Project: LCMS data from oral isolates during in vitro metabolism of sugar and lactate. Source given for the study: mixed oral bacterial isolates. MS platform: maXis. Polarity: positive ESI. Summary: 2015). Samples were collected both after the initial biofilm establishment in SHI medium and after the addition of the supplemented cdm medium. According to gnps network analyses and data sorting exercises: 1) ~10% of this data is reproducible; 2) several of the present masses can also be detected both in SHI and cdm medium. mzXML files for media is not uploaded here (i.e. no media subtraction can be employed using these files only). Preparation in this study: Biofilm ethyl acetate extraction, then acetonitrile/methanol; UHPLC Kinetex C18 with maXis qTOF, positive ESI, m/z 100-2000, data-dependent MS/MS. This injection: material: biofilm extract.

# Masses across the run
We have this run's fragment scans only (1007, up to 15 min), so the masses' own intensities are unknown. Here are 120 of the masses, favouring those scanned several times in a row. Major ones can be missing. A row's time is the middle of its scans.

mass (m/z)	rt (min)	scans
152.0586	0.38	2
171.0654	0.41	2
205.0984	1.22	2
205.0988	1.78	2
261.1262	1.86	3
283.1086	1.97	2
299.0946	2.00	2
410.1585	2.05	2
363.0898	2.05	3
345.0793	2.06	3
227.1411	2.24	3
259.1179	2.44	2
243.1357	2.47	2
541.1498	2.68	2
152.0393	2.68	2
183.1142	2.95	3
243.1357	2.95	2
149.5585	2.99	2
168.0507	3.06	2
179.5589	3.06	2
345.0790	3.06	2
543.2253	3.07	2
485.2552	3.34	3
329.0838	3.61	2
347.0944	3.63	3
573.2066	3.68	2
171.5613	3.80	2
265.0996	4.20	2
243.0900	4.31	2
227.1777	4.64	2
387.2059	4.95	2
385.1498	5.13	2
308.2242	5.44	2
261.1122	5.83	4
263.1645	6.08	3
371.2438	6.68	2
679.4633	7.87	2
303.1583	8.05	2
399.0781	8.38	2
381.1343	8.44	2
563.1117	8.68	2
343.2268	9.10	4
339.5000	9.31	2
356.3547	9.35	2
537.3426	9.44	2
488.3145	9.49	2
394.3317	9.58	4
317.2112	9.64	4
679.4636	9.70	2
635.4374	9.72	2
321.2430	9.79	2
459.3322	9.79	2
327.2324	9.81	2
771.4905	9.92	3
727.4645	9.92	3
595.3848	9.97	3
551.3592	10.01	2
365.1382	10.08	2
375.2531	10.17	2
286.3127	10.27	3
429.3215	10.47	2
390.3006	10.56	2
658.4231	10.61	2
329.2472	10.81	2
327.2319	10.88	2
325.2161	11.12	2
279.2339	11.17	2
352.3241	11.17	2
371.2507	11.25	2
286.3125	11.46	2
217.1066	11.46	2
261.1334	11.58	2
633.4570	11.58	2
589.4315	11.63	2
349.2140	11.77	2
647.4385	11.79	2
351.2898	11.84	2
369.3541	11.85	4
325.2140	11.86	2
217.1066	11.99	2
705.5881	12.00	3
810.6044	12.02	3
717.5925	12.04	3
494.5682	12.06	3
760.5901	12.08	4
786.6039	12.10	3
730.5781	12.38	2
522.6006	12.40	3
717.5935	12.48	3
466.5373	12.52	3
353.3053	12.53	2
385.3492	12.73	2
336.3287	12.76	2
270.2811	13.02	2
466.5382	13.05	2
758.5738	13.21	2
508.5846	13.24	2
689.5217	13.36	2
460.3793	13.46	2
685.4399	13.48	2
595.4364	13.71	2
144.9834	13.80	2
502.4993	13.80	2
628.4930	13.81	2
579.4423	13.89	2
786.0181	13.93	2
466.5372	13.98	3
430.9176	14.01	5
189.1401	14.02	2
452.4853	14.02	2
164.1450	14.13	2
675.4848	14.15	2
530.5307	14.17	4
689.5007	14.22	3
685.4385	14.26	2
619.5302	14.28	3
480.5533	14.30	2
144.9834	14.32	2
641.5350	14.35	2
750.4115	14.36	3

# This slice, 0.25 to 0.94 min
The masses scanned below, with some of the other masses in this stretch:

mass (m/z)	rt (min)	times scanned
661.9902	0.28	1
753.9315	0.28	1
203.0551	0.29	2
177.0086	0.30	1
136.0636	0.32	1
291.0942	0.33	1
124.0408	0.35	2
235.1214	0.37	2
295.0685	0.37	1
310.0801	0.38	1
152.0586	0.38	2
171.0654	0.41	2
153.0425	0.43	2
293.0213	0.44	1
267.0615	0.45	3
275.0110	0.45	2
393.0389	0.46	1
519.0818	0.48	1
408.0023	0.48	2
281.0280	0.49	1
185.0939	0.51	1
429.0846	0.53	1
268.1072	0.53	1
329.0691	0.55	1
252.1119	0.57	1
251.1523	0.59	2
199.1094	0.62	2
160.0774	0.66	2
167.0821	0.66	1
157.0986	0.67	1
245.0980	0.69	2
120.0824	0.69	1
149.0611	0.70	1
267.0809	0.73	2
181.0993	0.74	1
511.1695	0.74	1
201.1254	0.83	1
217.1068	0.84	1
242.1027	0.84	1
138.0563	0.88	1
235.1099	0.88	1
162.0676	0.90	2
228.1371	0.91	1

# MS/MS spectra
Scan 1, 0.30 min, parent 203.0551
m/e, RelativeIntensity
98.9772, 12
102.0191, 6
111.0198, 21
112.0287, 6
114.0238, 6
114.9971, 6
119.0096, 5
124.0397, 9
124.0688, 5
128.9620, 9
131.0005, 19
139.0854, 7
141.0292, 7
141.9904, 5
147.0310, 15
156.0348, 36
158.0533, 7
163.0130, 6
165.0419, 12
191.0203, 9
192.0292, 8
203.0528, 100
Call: No confident match or formula.

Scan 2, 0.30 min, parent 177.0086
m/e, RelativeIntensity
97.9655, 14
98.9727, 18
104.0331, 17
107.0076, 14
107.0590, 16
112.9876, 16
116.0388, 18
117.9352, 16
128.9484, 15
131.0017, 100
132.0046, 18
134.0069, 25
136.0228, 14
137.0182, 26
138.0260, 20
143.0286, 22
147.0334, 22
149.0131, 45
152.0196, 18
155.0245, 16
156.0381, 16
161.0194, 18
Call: Neutral losses: CO to 149.0131, CH2O2 to 131.0017, C3H9N to 117.9352. Low-mass fragments fit 104.0331 C3H6NO3+.

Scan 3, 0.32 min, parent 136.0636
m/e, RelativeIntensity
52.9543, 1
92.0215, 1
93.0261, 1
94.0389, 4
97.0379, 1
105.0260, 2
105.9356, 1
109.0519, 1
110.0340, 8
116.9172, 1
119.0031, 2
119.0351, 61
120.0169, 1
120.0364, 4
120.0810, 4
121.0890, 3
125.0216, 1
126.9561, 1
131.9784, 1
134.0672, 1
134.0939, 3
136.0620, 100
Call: Composition C5H6N5+; not identified further. Estimated probability 1.00. Class: Imidazopyrimidines.
Peak formulas, by exact mass: 136.0620 C5H6N5+ precursor; 119.0351 C5H3N4+ (NH3 lost); 94.0389 C4H4N3+ (CH2N2 lost)

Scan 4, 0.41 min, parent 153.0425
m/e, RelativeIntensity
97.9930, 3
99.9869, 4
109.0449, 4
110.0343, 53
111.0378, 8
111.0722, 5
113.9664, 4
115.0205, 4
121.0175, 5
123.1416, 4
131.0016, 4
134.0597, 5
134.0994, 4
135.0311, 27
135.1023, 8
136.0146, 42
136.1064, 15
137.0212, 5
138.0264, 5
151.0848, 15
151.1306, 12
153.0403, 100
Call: Likely formula C5H4N4O2 ([M+H]+, ion C5H5N4O2+). Estimated probability 0.91.
Chance of each structure for C5H4N4O2 [M+H]+: Oxypurinol, O=c1nc2[nH][nH]cc-2c(=O)[nH]1 (0.34); not listed (0.66)
Peak formulas, by exact mass: 153.0403 C5H5N4O2+ precursor; 135.0311 C5H3N4O+ (H2O lost); 110.0343 C4H4N3O+ (HNCO lost)

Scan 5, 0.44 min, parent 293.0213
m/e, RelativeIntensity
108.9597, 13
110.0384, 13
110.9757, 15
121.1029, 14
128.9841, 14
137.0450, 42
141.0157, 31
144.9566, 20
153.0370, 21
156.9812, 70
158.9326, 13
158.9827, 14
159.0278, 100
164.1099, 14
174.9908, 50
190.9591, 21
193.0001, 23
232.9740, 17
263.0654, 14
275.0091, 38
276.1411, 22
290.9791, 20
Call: Neutral losses: H2O to 275.0091. Candidate ion formulas, none certain: C10H8F3N2O3S+ 0.77. Top candidate: [M+H]+ of C10H7F3N2O3S. Under C10H8F3N2O3S+: assigned product ions: 275.0091 C10H6F3N2O2S+, 144.9566 C2F3O2S+, 110.0384 C6H5FN+.

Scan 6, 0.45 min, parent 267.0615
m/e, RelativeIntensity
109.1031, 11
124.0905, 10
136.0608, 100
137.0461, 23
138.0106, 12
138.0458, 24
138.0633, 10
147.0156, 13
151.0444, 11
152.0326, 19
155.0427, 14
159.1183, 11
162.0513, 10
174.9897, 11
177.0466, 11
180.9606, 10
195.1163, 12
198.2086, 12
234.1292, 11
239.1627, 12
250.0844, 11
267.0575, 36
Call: Tentatively Pseudouridine, O=c1[nH]cc(C2OC(CO)C(O)C2O)c(=O)[nH]1 (C9H12N2O6, [M+Na]+). Estimated probability 0.57.
Chance of each structure for C9H12N2O6 [M+Na]+: Pseudouridine, O=c1[nH]cc(C2OC(CO)C(O)C2O)c(=O)[nH]1 (0.57); not listed (0.43)
Peak formulas, by exact mass: 267.0575 C9H12N2NaO6+ precursor; 162.0513 C7H9NNaO2+; 155.0427 C4H8N2NaO3+; 147.0156 C5H4N2NaO2+; 136.0608 C4H10NO4+

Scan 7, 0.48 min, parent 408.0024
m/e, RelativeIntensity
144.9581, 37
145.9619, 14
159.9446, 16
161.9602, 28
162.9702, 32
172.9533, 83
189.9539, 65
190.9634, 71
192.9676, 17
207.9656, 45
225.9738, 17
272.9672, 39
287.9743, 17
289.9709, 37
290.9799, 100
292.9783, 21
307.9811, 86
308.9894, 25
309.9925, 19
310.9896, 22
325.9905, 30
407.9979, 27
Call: Reads as inorganic or metal-containing ion. Estimated probability 0.80.

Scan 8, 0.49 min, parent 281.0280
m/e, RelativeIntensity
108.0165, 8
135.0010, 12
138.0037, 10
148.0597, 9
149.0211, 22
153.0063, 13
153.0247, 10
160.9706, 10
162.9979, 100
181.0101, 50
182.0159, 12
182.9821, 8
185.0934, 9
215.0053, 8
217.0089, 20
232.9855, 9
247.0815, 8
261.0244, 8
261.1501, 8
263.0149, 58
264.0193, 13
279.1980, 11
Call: Neutral losses: H2O to 263.0149, CH2O2 + H2O to 217.0089. Candidate ion formulas, none certain: C8H13N2O5S2+ 0.14.

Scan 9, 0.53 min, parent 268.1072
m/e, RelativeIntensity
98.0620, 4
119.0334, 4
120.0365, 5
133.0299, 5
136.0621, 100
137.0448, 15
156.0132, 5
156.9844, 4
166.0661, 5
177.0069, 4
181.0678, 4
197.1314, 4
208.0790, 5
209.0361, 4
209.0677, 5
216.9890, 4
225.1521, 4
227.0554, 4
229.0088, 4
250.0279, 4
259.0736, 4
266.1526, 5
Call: Likely formula C10H13N5O4 ([M+H]+, ion C10H14N5O4+). Estimated probability 0.92. Class: Purine nucleosides.
Chance of each structure for C10H13N5O4 [M+H]+: Adenosine, Nc1ncnc2c1ncn2C1OC(CO)C(O)C1O (0.23); 2-(6-aminopurin-9-yl)-5-methoxyoxolane-3,4-diol, COC1OC(n2cnc3c(N)ncnc32)C(O)C1O (0.06); not listed (0.71)
Peak formulas, by exact mass: 209.0677 C8H9N4O3+ (C2H5NO lost); 137.0448 C5H5N4O+; 136.0621 C5H6N5+

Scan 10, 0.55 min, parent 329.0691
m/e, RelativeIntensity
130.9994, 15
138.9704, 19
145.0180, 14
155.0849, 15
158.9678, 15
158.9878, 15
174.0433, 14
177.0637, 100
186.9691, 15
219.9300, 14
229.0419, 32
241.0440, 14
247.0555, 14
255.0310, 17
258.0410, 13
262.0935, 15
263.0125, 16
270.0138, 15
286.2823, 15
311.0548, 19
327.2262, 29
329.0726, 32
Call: Neutral losses: H2O to 311.0548. Candidate ion formulas, none certain: C14H13F3N2O2P+ 0.84. Top candidate: [M+H]+ of C14H12F3N2O2P.

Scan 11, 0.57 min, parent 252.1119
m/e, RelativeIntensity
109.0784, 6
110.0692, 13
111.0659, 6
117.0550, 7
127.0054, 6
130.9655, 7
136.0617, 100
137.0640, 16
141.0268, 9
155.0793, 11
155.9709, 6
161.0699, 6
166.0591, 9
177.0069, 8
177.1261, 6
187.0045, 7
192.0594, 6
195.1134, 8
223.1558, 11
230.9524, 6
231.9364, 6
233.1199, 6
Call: Likely formula C10H13N5O3 ([M+H]+, ion C10H14N5O3+). Estimated probability 0.73.
Chance of each structure for C10H13N5O3 [M+H]+: cordycepin, Nc1ncnc2c1ncn2C1OC(CO)CC1O (0.10); not listed (0.90)
Peak formulas, by exact mass: 166.0591 C7H8N3O2+ (C3H6N2O lost); 161.0699 C9H9N2O+ (CH5N3O2 lost); 136.0617 C5H6N5+; 117.0550 C5H9O3+; 111.0659 C4H7N4+; 110.0692 C5H8N3+

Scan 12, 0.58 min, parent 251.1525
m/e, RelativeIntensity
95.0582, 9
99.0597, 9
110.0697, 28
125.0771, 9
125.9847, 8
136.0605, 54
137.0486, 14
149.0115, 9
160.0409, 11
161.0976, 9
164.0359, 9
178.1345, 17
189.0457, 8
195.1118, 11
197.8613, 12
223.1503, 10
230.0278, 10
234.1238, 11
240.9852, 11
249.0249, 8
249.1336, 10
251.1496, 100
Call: Ion formula probably C12H19N4O2+. This scan alone may not settle the call.

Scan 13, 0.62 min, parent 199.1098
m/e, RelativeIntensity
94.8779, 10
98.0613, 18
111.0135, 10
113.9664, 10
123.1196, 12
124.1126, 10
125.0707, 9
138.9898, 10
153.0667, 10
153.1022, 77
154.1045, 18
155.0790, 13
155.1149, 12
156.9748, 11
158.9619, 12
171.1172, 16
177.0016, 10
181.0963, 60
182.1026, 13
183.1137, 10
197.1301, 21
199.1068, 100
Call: Composition C9H15N2O3+; not identified further. This scan alone may not settle the call.

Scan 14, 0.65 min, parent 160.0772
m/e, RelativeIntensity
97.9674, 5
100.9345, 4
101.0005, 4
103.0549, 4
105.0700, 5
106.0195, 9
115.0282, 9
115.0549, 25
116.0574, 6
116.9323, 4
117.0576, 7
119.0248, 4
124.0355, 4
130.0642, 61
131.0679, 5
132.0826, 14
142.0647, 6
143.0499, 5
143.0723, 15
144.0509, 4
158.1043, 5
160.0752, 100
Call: Likely formula C10H9NO ([M+H]+, ion C10H10NO+). Estimated probability 0.72.
Chance of each structure for C10H9NO [M+H]+: quinolin-4-ylmethanol, OCc1ccnc2ccccc12 (0.24); 4-aminonaphthalen-1-ol, Nc1ccc(O)c2ccccc12 (0.03); not listed (0.73)
Peak formulas, by exact mass: 160.0752 C10H10NO+ precursor; 143.0499 C10H7O+ (NH3 lost); 142.0647 C10H8N+ (H2O lost); 130.0642 C9H8N+ (CH2O lost); 115.0549 C9H7+ (CH3NO lost); 105.0700 C8H9+ (C2HNO lost); 103.0549 C8H7+ (C2H3NO lost)

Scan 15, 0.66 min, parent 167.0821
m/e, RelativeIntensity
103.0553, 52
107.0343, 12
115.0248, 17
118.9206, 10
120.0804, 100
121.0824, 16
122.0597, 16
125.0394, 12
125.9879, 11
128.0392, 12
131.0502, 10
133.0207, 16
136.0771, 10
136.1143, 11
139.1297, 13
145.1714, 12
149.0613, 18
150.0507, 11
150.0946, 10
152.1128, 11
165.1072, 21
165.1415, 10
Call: Likely formula C8H10N2O2 ([M+H]+, ion C8H11N2O2+). Much of the strong signal is not assigned to this ion.

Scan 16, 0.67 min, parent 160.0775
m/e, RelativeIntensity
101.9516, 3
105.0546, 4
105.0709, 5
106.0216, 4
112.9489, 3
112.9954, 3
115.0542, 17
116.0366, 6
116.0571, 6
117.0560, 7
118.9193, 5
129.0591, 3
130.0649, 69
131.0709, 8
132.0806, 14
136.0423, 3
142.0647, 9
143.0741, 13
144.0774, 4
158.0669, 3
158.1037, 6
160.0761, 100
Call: Likely formula C10H9NO ([M+H]+, ion C10H10NO+). Estimated probability 0.90.
Chance of each structure for C10H9NO [M+H]+: quinolin-4-ylmethanol, OCc1ccnc2ccccc12 (0.21); not listed (0.79)
Peak formulas, by exact mass: 160.0761 C10H10NO+ precursor; 142.0647 C10H8N+ (H2O lost); 132.0806 C9H10N+ (CO lost); 130.0649 C9H8N+ (CH2O lost); 115.0542 C9H7+ (CH3NO lost); 105.0709 C8H9+ (C2HNO lost)

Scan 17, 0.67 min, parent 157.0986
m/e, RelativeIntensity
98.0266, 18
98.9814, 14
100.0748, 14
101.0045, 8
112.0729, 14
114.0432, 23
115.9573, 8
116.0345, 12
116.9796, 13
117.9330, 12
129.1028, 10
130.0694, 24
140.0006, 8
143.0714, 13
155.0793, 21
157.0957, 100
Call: Composition C7H13N2O2+; not identified further. This scan alone may not settle the call.

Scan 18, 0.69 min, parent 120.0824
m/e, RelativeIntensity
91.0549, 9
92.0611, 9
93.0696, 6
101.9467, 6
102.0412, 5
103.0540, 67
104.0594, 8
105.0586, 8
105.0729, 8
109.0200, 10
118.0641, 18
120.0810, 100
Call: Composition C8H10N+; not identified further. Estimated probability 0.92.
Peak formulas, by exact mass: 120.0810 C8H10N+ precursor; 103.0540 C8H7+ (NH3 lost); 93.0696 C7H9+ (HCN lost); 91.0549 C7H7+ (CH3N lost)

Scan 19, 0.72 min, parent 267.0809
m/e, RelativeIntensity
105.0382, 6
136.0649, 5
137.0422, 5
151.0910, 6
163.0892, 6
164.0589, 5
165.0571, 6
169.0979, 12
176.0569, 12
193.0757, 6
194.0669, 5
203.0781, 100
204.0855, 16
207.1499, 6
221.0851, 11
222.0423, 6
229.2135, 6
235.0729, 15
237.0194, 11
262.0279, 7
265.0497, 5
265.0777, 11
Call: Ion formula probably C10H16N2NaO3S+. This scan alone may not settle the call. Estimated probability 0.61.
Chance of each structure for C10H16N2O3S [M+Na]+: Cyclo(L-Pro-OMet), C[S+]([O-])CCC1NC(=O)C2CCCN2C1=O (0.22); not listed (0.78)
Peak formulas, by exact mass: 203.0781 C9H12N2NaO2+ (CH4OS lost); 193.0757 C8H14N2NaS+ (C2H2O3 lost); 169.0979 C8H13N2O2+ (C2H3NaOS lost); 165.0571 C6H13O3S+; 163.0892 C6H15N2OS+; 137.0422 C8H9S+; 105.0382 C4H9OS+

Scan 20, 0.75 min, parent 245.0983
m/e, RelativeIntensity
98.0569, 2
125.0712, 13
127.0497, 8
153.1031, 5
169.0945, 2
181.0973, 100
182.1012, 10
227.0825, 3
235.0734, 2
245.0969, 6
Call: Tentatively Cyclo(L-Pro-OMet), C[S+]([O-])CCC1NC(=O)C2CCCN2C1=O or a related isomer (C10H16N2O3S, [M+H]+). Estimated probability 0.60. Class: Carboxylic acids and derivatives.
Peak formulas, by exact mass: 245.0969 C10H17N2O3S+ precursor; 181.0973 C9H13N2O2+ (CH4OS lost); 153.1031 C8H13N2O+ (C2H4O2S lost); 127.0497 C5H7N2O2+; 125.0712 C6H9N2O+

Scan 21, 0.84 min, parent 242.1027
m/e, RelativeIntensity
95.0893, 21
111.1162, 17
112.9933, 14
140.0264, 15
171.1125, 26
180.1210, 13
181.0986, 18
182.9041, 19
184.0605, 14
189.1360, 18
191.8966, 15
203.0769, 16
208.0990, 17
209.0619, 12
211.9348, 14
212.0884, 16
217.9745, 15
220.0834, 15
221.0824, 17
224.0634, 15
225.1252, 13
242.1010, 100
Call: Low-mass fragments fit 111.1162 C8H15+.

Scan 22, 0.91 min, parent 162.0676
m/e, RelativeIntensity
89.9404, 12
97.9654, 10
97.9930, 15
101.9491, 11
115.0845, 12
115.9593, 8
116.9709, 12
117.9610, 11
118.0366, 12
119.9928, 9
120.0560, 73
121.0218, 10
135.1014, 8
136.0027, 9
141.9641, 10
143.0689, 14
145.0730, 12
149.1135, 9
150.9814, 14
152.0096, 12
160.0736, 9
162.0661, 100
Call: Neutral losses: C2H2O to 120.0560. Low-mass fragments fit 115.0845 C5H11N2O+.

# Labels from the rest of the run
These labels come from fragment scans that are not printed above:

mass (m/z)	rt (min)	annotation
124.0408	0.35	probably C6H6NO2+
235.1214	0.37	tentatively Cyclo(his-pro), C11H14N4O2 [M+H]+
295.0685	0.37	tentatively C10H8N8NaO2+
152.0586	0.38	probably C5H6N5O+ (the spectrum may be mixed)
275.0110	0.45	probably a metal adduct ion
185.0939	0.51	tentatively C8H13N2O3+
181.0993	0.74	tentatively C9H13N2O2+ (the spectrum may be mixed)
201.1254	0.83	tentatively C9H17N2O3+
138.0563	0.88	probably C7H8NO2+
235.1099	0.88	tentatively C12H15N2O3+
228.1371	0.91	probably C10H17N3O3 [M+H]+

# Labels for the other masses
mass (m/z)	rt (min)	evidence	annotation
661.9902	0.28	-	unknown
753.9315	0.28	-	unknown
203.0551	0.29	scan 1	unknown
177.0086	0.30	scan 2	unknown
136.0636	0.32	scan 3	C5H6N5+
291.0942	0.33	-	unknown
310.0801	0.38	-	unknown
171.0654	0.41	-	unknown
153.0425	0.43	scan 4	probably C5H4N4O2 [M+H]+
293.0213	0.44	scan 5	unknown
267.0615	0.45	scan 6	tentatively Pseudouridine, C9H12N2O6 [M+Na]+
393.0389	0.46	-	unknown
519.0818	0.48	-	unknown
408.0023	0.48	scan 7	probably an inorganic or metal-containing ion
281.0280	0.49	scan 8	unknown
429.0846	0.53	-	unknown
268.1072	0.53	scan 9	probably C10H13N5O4 [M+H]+
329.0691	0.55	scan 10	unknown
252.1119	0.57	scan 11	probably C10H13N5O3 [M+H]+
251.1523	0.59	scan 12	tentatively C12H19N4O2+
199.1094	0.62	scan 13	probably C9H15N2O3+
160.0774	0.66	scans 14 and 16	probably C10H9NO [M+H]+
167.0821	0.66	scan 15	probably C8H10N2O2 [M+H]+ (the spectrum may be mixed)
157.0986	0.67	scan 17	probably C7H13N2O2+
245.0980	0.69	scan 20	tentatively Cyclo(L-Pro-OMet) or an isomer, C10H16N2O3S [M+H]+
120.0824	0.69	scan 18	C8H10N+
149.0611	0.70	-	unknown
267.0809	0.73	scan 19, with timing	probably [M+Na]+ of the molecule that gives 245.0980 (tentatively Cyclo(L-Pro-OMet) or an isomer)
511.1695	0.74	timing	probably [2M+Na]+ of the molecule that gives 245.0980 (tentatively Cyclo(L-Pro-OMet) or an isomer)
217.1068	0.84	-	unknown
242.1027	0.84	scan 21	unknown
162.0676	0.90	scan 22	unknown

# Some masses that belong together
- At 0.69 min, 3 masses probably come from one molecule, tentatively Cyclo(L-Pro-OMet) or an isomer (C10H16N2O3S): 245.0980 [M+H]+, 267.0809 [M+Na]+ and 511.1695 [2M+Na]+.